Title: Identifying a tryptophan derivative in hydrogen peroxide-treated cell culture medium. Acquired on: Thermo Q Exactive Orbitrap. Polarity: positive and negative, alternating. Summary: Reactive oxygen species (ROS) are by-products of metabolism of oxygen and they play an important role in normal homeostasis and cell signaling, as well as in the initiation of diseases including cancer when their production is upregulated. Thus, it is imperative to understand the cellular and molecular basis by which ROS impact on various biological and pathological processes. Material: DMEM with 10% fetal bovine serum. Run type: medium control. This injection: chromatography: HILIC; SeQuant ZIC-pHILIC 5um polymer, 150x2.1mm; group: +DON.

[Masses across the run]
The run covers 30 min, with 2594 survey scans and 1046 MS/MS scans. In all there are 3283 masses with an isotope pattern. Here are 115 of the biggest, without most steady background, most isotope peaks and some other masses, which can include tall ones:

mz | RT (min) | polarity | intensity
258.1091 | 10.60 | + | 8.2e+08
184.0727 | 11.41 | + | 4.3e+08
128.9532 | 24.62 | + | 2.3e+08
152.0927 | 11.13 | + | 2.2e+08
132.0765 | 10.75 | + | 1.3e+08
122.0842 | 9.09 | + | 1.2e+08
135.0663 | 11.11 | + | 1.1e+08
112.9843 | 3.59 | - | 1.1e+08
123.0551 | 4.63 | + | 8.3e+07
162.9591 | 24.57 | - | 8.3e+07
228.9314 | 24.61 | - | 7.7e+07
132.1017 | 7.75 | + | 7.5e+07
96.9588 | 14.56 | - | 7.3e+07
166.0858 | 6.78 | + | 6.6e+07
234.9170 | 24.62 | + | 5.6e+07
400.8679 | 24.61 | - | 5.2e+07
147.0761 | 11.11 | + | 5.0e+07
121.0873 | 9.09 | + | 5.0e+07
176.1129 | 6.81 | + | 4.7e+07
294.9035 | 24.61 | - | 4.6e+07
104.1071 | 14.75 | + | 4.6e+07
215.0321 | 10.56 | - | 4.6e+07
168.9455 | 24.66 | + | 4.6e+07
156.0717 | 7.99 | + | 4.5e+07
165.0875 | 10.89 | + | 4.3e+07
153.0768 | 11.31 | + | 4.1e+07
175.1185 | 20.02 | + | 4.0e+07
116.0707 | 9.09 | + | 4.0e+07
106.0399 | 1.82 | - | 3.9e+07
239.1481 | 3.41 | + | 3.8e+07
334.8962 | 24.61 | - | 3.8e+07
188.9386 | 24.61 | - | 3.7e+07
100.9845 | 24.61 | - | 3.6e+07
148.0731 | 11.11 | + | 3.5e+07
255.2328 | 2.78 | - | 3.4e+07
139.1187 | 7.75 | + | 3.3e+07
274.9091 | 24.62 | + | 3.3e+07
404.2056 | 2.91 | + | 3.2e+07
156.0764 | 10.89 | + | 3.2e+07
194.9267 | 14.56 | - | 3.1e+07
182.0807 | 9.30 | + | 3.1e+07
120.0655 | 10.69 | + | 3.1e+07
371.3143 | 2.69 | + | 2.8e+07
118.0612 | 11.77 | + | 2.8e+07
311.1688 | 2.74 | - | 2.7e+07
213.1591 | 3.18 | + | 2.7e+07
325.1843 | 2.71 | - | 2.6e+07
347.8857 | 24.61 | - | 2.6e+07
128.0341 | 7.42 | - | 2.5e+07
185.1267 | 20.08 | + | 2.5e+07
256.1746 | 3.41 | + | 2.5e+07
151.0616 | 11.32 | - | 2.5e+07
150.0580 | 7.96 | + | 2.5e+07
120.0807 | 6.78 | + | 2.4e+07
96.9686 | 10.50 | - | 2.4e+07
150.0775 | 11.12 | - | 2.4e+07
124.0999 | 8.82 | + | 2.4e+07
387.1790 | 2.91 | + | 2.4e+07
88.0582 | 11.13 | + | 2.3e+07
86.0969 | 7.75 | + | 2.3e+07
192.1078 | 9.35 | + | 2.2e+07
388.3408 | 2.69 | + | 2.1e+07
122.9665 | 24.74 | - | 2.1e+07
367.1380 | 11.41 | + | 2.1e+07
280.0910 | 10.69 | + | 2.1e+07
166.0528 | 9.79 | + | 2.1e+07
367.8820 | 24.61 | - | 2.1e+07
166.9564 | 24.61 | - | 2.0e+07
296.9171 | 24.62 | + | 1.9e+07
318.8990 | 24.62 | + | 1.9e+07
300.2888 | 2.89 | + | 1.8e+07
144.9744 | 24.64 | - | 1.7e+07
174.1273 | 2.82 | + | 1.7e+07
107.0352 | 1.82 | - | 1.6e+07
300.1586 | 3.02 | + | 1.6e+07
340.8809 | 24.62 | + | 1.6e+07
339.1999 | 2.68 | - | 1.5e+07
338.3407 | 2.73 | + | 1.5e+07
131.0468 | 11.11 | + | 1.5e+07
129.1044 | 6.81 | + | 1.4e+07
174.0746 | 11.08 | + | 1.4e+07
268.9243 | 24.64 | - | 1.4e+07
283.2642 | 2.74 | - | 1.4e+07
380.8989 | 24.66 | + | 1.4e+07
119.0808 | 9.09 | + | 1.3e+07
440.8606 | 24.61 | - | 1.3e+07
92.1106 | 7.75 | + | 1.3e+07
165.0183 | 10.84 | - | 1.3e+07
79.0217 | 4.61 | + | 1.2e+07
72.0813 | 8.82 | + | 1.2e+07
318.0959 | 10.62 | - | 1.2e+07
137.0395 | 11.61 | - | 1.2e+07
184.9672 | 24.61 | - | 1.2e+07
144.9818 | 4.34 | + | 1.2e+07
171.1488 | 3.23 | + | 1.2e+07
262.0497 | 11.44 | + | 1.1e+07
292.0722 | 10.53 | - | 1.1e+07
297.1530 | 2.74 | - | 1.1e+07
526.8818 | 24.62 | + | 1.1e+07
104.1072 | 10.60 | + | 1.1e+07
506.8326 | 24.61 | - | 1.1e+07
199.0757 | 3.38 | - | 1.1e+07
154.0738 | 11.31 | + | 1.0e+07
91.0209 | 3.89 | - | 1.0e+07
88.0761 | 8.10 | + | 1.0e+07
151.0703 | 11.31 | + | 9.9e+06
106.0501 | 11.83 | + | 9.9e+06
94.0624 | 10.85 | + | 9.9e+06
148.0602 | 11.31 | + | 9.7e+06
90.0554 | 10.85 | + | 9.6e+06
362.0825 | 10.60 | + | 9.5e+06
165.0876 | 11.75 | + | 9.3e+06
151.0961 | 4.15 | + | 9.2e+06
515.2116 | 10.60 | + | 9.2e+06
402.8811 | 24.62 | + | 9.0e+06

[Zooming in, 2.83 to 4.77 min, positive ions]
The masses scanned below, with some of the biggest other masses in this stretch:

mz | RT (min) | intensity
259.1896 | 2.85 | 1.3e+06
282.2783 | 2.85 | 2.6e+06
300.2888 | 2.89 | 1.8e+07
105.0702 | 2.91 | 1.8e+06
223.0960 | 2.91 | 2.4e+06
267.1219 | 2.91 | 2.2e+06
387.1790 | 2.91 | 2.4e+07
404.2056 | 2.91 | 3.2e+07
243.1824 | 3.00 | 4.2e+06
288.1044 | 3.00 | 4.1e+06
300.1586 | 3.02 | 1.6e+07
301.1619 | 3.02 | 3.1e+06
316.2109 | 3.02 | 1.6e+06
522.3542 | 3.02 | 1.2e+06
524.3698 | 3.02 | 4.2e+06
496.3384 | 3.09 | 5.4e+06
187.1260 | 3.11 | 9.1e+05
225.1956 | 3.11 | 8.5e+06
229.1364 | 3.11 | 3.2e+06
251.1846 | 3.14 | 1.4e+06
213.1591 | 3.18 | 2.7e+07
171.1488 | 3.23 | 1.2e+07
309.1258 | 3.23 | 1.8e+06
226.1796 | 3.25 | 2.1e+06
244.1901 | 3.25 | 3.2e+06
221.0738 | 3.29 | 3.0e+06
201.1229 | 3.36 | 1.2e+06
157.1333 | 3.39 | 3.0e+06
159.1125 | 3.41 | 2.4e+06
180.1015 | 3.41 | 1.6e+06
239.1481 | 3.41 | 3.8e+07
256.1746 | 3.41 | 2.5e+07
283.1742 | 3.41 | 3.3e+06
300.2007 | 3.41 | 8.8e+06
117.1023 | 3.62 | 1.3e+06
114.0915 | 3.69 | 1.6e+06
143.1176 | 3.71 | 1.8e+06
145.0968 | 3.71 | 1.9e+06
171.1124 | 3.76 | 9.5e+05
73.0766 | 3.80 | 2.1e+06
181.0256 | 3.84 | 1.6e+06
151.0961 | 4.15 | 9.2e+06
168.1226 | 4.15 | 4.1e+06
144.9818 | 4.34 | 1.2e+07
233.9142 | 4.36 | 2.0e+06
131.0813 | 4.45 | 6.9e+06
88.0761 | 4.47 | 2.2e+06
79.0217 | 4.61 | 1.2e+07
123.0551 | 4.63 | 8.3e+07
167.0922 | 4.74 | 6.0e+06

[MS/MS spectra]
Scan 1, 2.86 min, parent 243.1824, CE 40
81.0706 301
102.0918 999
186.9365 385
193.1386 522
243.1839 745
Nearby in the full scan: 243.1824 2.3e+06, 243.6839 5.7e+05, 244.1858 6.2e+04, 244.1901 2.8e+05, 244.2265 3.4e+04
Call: Reads as multiply charged ion. This ion alone may not settle the call. (p = 0.90)

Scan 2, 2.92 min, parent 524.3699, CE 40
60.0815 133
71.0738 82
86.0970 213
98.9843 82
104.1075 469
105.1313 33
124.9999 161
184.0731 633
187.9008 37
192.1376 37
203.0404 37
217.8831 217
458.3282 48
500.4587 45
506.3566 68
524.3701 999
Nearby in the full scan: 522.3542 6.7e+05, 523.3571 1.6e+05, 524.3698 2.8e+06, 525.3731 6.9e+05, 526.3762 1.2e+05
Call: [M+H]+ of LPC 18:0, C26H54NO7P (rule-based lipid annotation).
Fragment ions: 524.3701 = precursor; 184.0731 = C5H15NO4P+; 124.9999 = C2H6O4P+; 104.1075 = C5H14NO+; 98.9843 = H4O4P+; 86.0970 = C5H12N+; 60.0815 = C3H10N+

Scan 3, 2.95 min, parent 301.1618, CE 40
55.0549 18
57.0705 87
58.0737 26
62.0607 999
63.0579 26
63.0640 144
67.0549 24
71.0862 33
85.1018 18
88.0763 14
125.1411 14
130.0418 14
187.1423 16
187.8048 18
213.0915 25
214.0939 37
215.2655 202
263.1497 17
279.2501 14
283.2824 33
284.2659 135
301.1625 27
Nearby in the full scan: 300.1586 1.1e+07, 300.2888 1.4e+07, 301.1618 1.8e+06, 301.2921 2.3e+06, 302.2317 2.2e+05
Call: Best ion formula, uncertain: C18H22NO3+. What was isolated is the M+1 isotope of that ion. (p = 0.74) The spectrum may be mixed.

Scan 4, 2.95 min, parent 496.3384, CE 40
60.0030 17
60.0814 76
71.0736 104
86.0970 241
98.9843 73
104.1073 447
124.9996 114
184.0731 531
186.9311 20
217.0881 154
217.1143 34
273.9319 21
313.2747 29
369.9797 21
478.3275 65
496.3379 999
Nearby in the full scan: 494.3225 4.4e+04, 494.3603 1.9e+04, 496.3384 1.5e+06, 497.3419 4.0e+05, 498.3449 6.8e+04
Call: LPC 16:0, C24H50NO7P, [M+H]+; lysophosphatidylcholine by its class-specific fragments.
Fragment ions: 496.3379 = precursor; 313.2747 = C19H37O3+ loss of C5H14NO4P; 184.0731 = C5H15NO4P+; 124.9996 = C2H6O4P+; 104.1073 = C5H14NO+; 98.9843 = H4O4P+; 86.0970 = C5H12N+; 60.0814 = C3H10N+

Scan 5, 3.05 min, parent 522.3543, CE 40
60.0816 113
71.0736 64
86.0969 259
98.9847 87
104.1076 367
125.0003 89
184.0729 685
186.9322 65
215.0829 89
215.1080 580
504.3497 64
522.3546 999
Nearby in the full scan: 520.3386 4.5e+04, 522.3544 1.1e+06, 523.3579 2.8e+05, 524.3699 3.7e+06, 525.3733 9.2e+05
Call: LPC 18:1, C26H52NO7P, [M+H]+; lysophosphatidylcholine by its class-specific fragments.
Fragment ions: 522.3546 = precursor; 215.1080 = C14H15O2+; 215.0829 = C10H16O3P+; 125.0003 = C2H6O4P+; 104.1076 = C5H14NO+; 98.9847 = H4O4P+; 86.0969 = C5H12N+; 60.0816 = C3H10N+

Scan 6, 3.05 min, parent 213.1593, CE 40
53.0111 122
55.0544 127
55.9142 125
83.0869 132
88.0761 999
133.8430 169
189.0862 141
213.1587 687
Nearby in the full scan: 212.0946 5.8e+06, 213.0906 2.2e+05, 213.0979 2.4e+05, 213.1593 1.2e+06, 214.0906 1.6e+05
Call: Candidate ion formulas, none certain: C11H21N2O2+ 0.30.

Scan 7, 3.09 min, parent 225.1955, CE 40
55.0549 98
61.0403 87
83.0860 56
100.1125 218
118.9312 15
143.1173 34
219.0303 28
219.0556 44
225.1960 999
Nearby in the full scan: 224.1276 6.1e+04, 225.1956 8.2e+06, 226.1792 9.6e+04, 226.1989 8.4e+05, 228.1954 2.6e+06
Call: Dicyclohexylurea, C13H24N2O, [M+H]+, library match (level 2). SMILES O=C(NC1CCCCC1)NC1CCCCC1. (Organic acids and derivatives / Organic carbonic acids and derivatives).
Fragment ions: 225.1960 = precursor; 100.1125 = C6H14N+ loss of C7H11NO; 83.0860 = C6H11+ loss of C7H14N2O; 55.0549 = C4H7+ loss of C9H18N2O

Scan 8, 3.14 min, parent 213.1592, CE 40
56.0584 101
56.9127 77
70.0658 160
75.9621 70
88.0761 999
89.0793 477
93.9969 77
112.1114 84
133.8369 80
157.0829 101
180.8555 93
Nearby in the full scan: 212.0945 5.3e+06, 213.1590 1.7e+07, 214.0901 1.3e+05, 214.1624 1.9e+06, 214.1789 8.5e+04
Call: Composition C11H21N2O2+; not identified further. This scan alone may not settle the call. (p = 0.92).
Fragment ions: 88.0761 = C4H10NO+ loss of C7H11NO; 70.0658 = C4H8N+ loss of C7H13NO2

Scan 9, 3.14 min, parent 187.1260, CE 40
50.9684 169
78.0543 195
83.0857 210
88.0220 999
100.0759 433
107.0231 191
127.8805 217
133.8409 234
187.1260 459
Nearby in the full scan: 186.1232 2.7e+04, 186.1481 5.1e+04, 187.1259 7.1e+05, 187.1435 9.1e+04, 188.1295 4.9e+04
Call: Composition C9H19N2S+; not identified further. This scan alone may not settle the call.

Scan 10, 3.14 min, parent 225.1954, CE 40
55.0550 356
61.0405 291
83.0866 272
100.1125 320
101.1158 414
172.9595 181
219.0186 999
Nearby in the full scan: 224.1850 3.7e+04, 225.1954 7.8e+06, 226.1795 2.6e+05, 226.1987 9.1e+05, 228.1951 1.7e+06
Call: Composition C13H25N2O+; not identified further. Some main peaks are unassigned, so the spectrum may be mixed.

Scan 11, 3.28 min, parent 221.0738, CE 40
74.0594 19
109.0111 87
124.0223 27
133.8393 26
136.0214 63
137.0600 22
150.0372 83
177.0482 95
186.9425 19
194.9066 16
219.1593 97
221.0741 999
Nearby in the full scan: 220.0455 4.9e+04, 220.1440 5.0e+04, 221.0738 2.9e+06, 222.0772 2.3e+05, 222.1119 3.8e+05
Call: [M+H]+ of C11H12N2OS; best candidate, uncertain: 2-(4-Morpholinyl)benzothiazole, c1ccc2sc(N3CCOCC3)nc2c1. (p = 0.53). Class: Benzothiazoles.
Structure candidates for C11H12N2OS [M+H]+, most likely first: 2-(4-Morpholinyl)benzothiazole, c1ccc2sc(N3CCOCC3)nc2c1, p=53%; something else, p=47%
Fragment ions: 221.0741 = precursor; 177.0482 = C9H9N2S+ loss of C2H4O; 150.0372 = C8H8NS+ loss of C3H5NO; 136.0214 = C7H6NS+ loss of C4H7NO; 124.0223 = C6H6NS+ loss of C5H7NO; 109.0111 = C6H5S+ loss of C5H8N2O; 74.0594 = C3H8NO+ loss of C8H5NS

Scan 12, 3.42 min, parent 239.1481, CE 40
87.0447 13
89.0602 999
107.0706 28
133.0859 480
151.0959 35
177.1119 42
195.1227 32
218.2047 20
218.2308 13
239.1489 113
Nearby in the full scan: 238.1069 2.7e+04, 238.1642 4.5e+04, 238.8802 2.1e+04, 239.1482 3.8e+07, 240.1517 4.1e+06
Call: Composition C10H23O6+; not identified further. (p = 1.00). Class: Organooxygen compounds.
Fragment ions: 239.1489 = precursor; 177.1119 = C8H17O4+ loss of C2H6O2; 133.0859 = C6H13O3+ loss of C4H10O3; 89.0602 = C4H9O2+ loss of C6H14O4

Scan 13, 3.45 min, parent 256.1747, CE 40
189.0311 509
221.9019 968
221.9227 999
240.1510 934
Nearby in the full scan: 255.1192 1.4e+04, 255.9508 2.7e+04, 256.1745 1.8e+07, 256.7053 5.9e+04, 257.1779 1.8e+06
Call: Composition C10H26NO6+; not identified further. This ion alone may not settle the call. Some main peaks are unassigned, so the spectrum may be mixed.

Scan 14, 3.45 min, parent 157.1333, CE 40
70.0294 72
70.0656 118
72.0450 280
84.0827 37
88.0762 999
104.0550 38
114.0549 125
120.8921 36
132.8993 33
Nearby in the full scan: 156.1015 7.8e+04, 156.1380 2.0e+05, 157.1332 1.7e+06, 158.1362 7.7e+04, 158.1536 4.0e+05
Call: Composition C8H17N2O+; not identified further. (p = 0.97).
Fragment ions: 88.0762 = C4H10NO+ loss of C4H7N; 72.0450 = C3H6NO+ loss of C5H11N; 70.0656 = C4H8N+ loss of C4H9NO; 70.0294 = C3H4NO+ loss of C5H13N

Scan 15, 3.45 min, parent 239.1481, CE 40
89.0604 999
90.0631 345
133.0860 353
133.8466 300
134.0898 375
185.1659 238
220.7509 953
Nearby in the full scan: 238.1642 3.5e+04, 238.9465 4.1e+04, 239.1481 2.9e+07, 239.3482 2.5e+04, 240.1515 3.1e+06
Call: Best ion formula, uncertain: C10H23O6+. Some main peaks are unassigned, so the spectrum may be mixed.

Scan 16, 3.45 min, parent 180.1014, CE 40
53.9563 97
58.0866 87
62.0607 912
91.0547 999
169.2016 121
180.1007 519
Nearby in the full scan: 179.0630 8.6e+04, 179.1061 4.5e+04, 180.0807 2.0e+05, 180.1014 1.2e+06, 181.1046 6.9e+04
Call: Candidate ion formulas, none certain: C10H14NO2+ 0.81. The first would be C10H13NO2 as [M+H]+. Under C10H14NO2+: fragments: 91.0547 C7H7+, 62.0607 C2H8NO+.

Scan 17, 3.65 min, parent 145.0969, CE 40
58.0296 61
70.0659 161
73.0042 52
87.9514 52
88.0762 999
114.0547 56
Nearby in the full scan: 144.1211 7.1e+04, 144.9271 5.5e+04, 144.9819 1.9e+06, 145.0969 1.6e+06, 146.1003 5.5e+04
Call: C6H13N2O2+; most likely C6H12N2O2 as [M+H]+. No structure assigned. (p = 0.99).
Fragment ions: 114.0547 = C5H8NO2+ loss of CH5N; 88.0762 = C4H10NO+ loss of C2H3NO; 70.0659 = C4H8N+ loss of C2H5NO2; 58.0296 = C2H4NO+ loss of C4H9NO

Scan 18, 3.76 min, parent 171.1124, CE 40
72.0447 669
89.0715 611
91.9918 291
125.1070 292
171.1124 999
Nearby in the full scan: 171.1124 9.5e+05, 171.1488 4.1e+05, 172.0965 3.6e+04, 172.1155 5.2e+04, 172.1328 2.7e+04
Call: Composition C8H15N2O2+; not identified further. (p = 0.99).
Fragment ions: 171.1124 = precursor; 125.1070 = C7H13N2+ loss of CH2O2; 89.0715 = C3H9N2O+ loss of C5H6O; 72.0447 = C3H6NO+ loss of C5H9NO

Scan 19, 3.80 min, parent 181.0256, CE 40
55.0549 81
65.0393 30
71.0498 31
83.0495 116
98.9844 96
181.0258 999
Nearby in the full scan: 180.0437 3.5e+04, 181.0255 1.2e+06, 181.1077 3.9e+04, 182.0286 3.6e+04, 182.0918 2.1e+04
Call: Composition C5H10O5P+; not identified further. (p = 0.96).
Structure candidates for C5H9O5P [M+H]+, most likely first: O=P12OCC(CO)(CO1)CO2, p=31%; O=P1(O)OCC2(COC2)CO1 (in silico), p=6%; something else, p=63%
Fragment ions: 181.0258 = precursor; 98.9844 = H4O4P+ loss of C5H6O; 83.0495 = C5H7O+ loss of H3PO4; 71.0498 = C4H7O+ loss of CH3O4P; 65.0393 = C5H5+; 55.0549 = C4H7+ loss of CH3O5P

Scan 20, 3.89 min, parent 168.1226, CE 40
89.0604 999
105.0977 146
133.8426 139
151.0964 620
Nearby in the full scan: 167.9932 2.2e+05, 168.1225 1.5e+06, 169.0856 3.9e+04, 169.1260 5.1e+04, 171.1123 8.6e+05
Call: Composition C6H18NO4+; not identified further. (p = 0.99).
Structure candidates for C6H14O4 [M+NH4]+, most likely first: Triethylene glycol, OCCOCCOCCO, p=18%; something else, p=82%
Fragment ions: 151.0964 = C6H15O4+ loss of NH3; 89.0604 = C4H9O2+

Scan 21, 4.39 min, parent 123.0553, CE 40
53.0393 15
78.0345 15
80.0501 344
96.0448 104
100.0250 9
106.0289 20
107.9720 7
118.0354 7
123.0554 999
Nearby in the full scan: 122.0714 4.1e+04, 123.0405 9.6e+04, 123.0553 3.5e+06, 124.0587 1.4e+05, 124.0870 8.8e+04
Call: Level 2: Nicotinamide | C6H6N2O | [M+H]+ | NC(=O)c1cccnc1. Class: Organoheterocyclic compounds / Pyridines and derivatives.
Fragment ions: 123.0554 = precursor; 106.0289 = C6H4NO+ loss of NH3; 96.0448 = C5H6NO+ loss of HCN; 80.0501 = C5H6N+ loss of HNCO; 78.0345 = C5H4N+ loss of CH3NO; 53.0393 = C4H5+ loss of C2H2N2O

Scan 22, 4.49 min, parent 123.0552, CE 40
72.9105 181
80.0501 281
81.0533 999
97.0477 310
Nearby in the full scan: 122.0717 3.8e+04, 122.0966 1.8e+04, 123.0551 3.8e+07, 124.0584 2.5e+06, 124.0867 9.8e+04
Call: Best ion formula, uncertain: C6H7N2O+. Some main peaks are unassigned, so the spectrum may be mixed.

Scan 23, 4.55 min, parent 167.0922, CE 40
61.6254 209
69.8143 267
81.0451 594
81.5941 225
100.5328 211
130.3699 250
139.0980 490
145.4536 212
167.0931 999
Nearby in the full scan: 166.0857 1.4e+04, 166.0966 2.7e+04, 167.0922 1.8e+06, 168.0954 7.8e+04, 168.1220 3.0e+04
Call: C7H11N4O+; most likely C7H10N4O as [M+H]+. No structure assigned.

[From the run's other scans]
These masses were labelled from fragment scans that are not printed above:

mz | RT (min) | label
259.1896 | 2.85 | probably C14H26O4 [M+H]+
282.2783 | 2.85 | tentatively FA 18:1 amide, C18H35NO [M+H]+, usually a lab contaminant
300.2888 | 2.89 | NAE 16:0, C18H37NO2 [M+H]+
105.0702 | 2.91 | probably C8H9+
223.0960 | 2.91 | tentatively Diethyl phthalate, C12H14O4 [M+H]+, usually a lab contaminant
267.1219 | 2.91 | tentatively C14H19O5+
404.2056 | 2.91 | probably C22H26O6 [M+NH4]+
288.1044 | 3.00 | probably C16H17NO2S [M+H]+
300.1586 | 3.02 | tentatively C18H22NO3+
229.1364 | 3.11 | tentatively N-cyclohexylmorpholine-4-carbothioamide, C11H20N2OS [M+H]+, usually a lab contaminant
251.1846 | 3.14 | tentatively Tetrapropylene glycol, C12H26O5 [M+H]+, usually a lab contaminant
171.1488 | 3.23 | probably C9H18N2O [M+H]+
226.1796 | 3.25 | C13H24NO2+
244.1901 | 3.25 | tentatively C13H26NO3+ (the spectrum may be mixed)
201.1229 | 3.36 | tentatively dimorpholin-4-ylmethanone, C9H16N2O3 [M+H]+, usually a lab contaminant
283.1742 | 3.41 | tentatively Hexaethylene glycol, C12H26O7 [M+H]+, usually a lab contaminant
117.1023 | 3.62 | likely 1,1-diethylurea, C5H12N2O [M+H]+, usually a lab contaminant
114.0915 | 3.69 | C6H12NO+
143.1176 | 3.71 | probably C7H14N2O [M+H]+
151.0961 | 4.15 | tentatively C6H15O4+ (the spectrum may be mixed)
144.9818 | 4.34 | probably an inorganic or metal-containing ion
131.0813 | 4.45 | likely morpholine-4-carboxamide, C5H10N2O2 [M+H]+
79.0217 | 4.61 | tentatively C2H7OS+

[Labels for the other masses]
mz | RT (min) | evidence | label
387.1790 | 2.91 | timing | probably [M+H]+ of the molecule that gives 404.2056 (C22H26O6)
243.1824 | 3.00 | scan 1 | probably a multiply charged ion
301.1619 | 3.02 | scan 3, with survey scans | probably an isotope peak of 300.1586
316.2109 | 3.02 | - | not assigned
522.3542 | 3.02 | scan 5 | LPC 18:1, C26H52NO7P [M+H]+
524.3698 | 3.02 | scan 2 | LPC 18:0, C26H54NO7P [M+H]+
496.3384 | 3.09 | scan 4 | LPC 16:0, C24H50NO7P [M+H]+
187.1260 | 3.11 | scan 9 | probably C9H19N2S+
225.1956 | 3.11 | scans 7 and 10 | putatively Dicyclohexylurea, C13H24N2O [M+H]+, usually a lab contaminant
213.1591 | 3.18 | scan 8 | probably C11H21N2O2+
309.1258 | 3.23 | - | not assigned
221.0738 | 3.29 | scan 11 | tentatively 2-(4-Morpholinyl)benzothiazole, C11H12N2OS [M+H]+, usually a lab contaminant
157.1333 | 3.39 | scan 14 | C8H17N2O+
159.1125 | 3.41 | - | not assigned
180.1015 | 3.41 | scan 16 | not assigned
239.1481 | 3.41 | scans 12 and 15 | C10H23O6+
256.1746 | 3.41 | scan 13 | probably C10H26NO6+ (the spectrum may be mixed), in a PEG-type series, so probably a contaminant
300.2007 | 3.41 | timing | probably [M+NH4]+ of the molecule that gives 283.1742 (tentatively Hexaethylene glycol), usually a lab contaminant
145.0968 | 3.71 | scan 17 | probably C6H12N2O2 [M+H]+
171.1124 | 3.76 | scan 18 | C8H15N2O2+
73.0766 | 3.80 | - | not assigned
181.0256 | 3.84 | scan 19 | C5H10O5P+
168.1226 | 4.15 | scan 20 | C6H18NO4+
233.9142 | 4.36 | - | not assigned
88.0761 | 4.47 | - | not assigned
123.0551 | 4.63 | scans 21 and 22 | putatively Nicotinamide, C6H6N2O [M+H]+
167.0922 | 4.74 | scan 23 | probably C7H10N4O [M+H]+

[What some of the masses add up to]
- At 2.91 min, 2 masses probably come from one molecule, C22H26O6: 404.2056 [M+NH4]+ and 387.1790 [M+H]+.
- At 3.41 min, 2 masses probably come from one molecule, tentatively Hexaethylene glycol (C12H26O7), usually a lab contaminant: 283.1742 [M+H]+ and 300.2007 [M+NH4]+.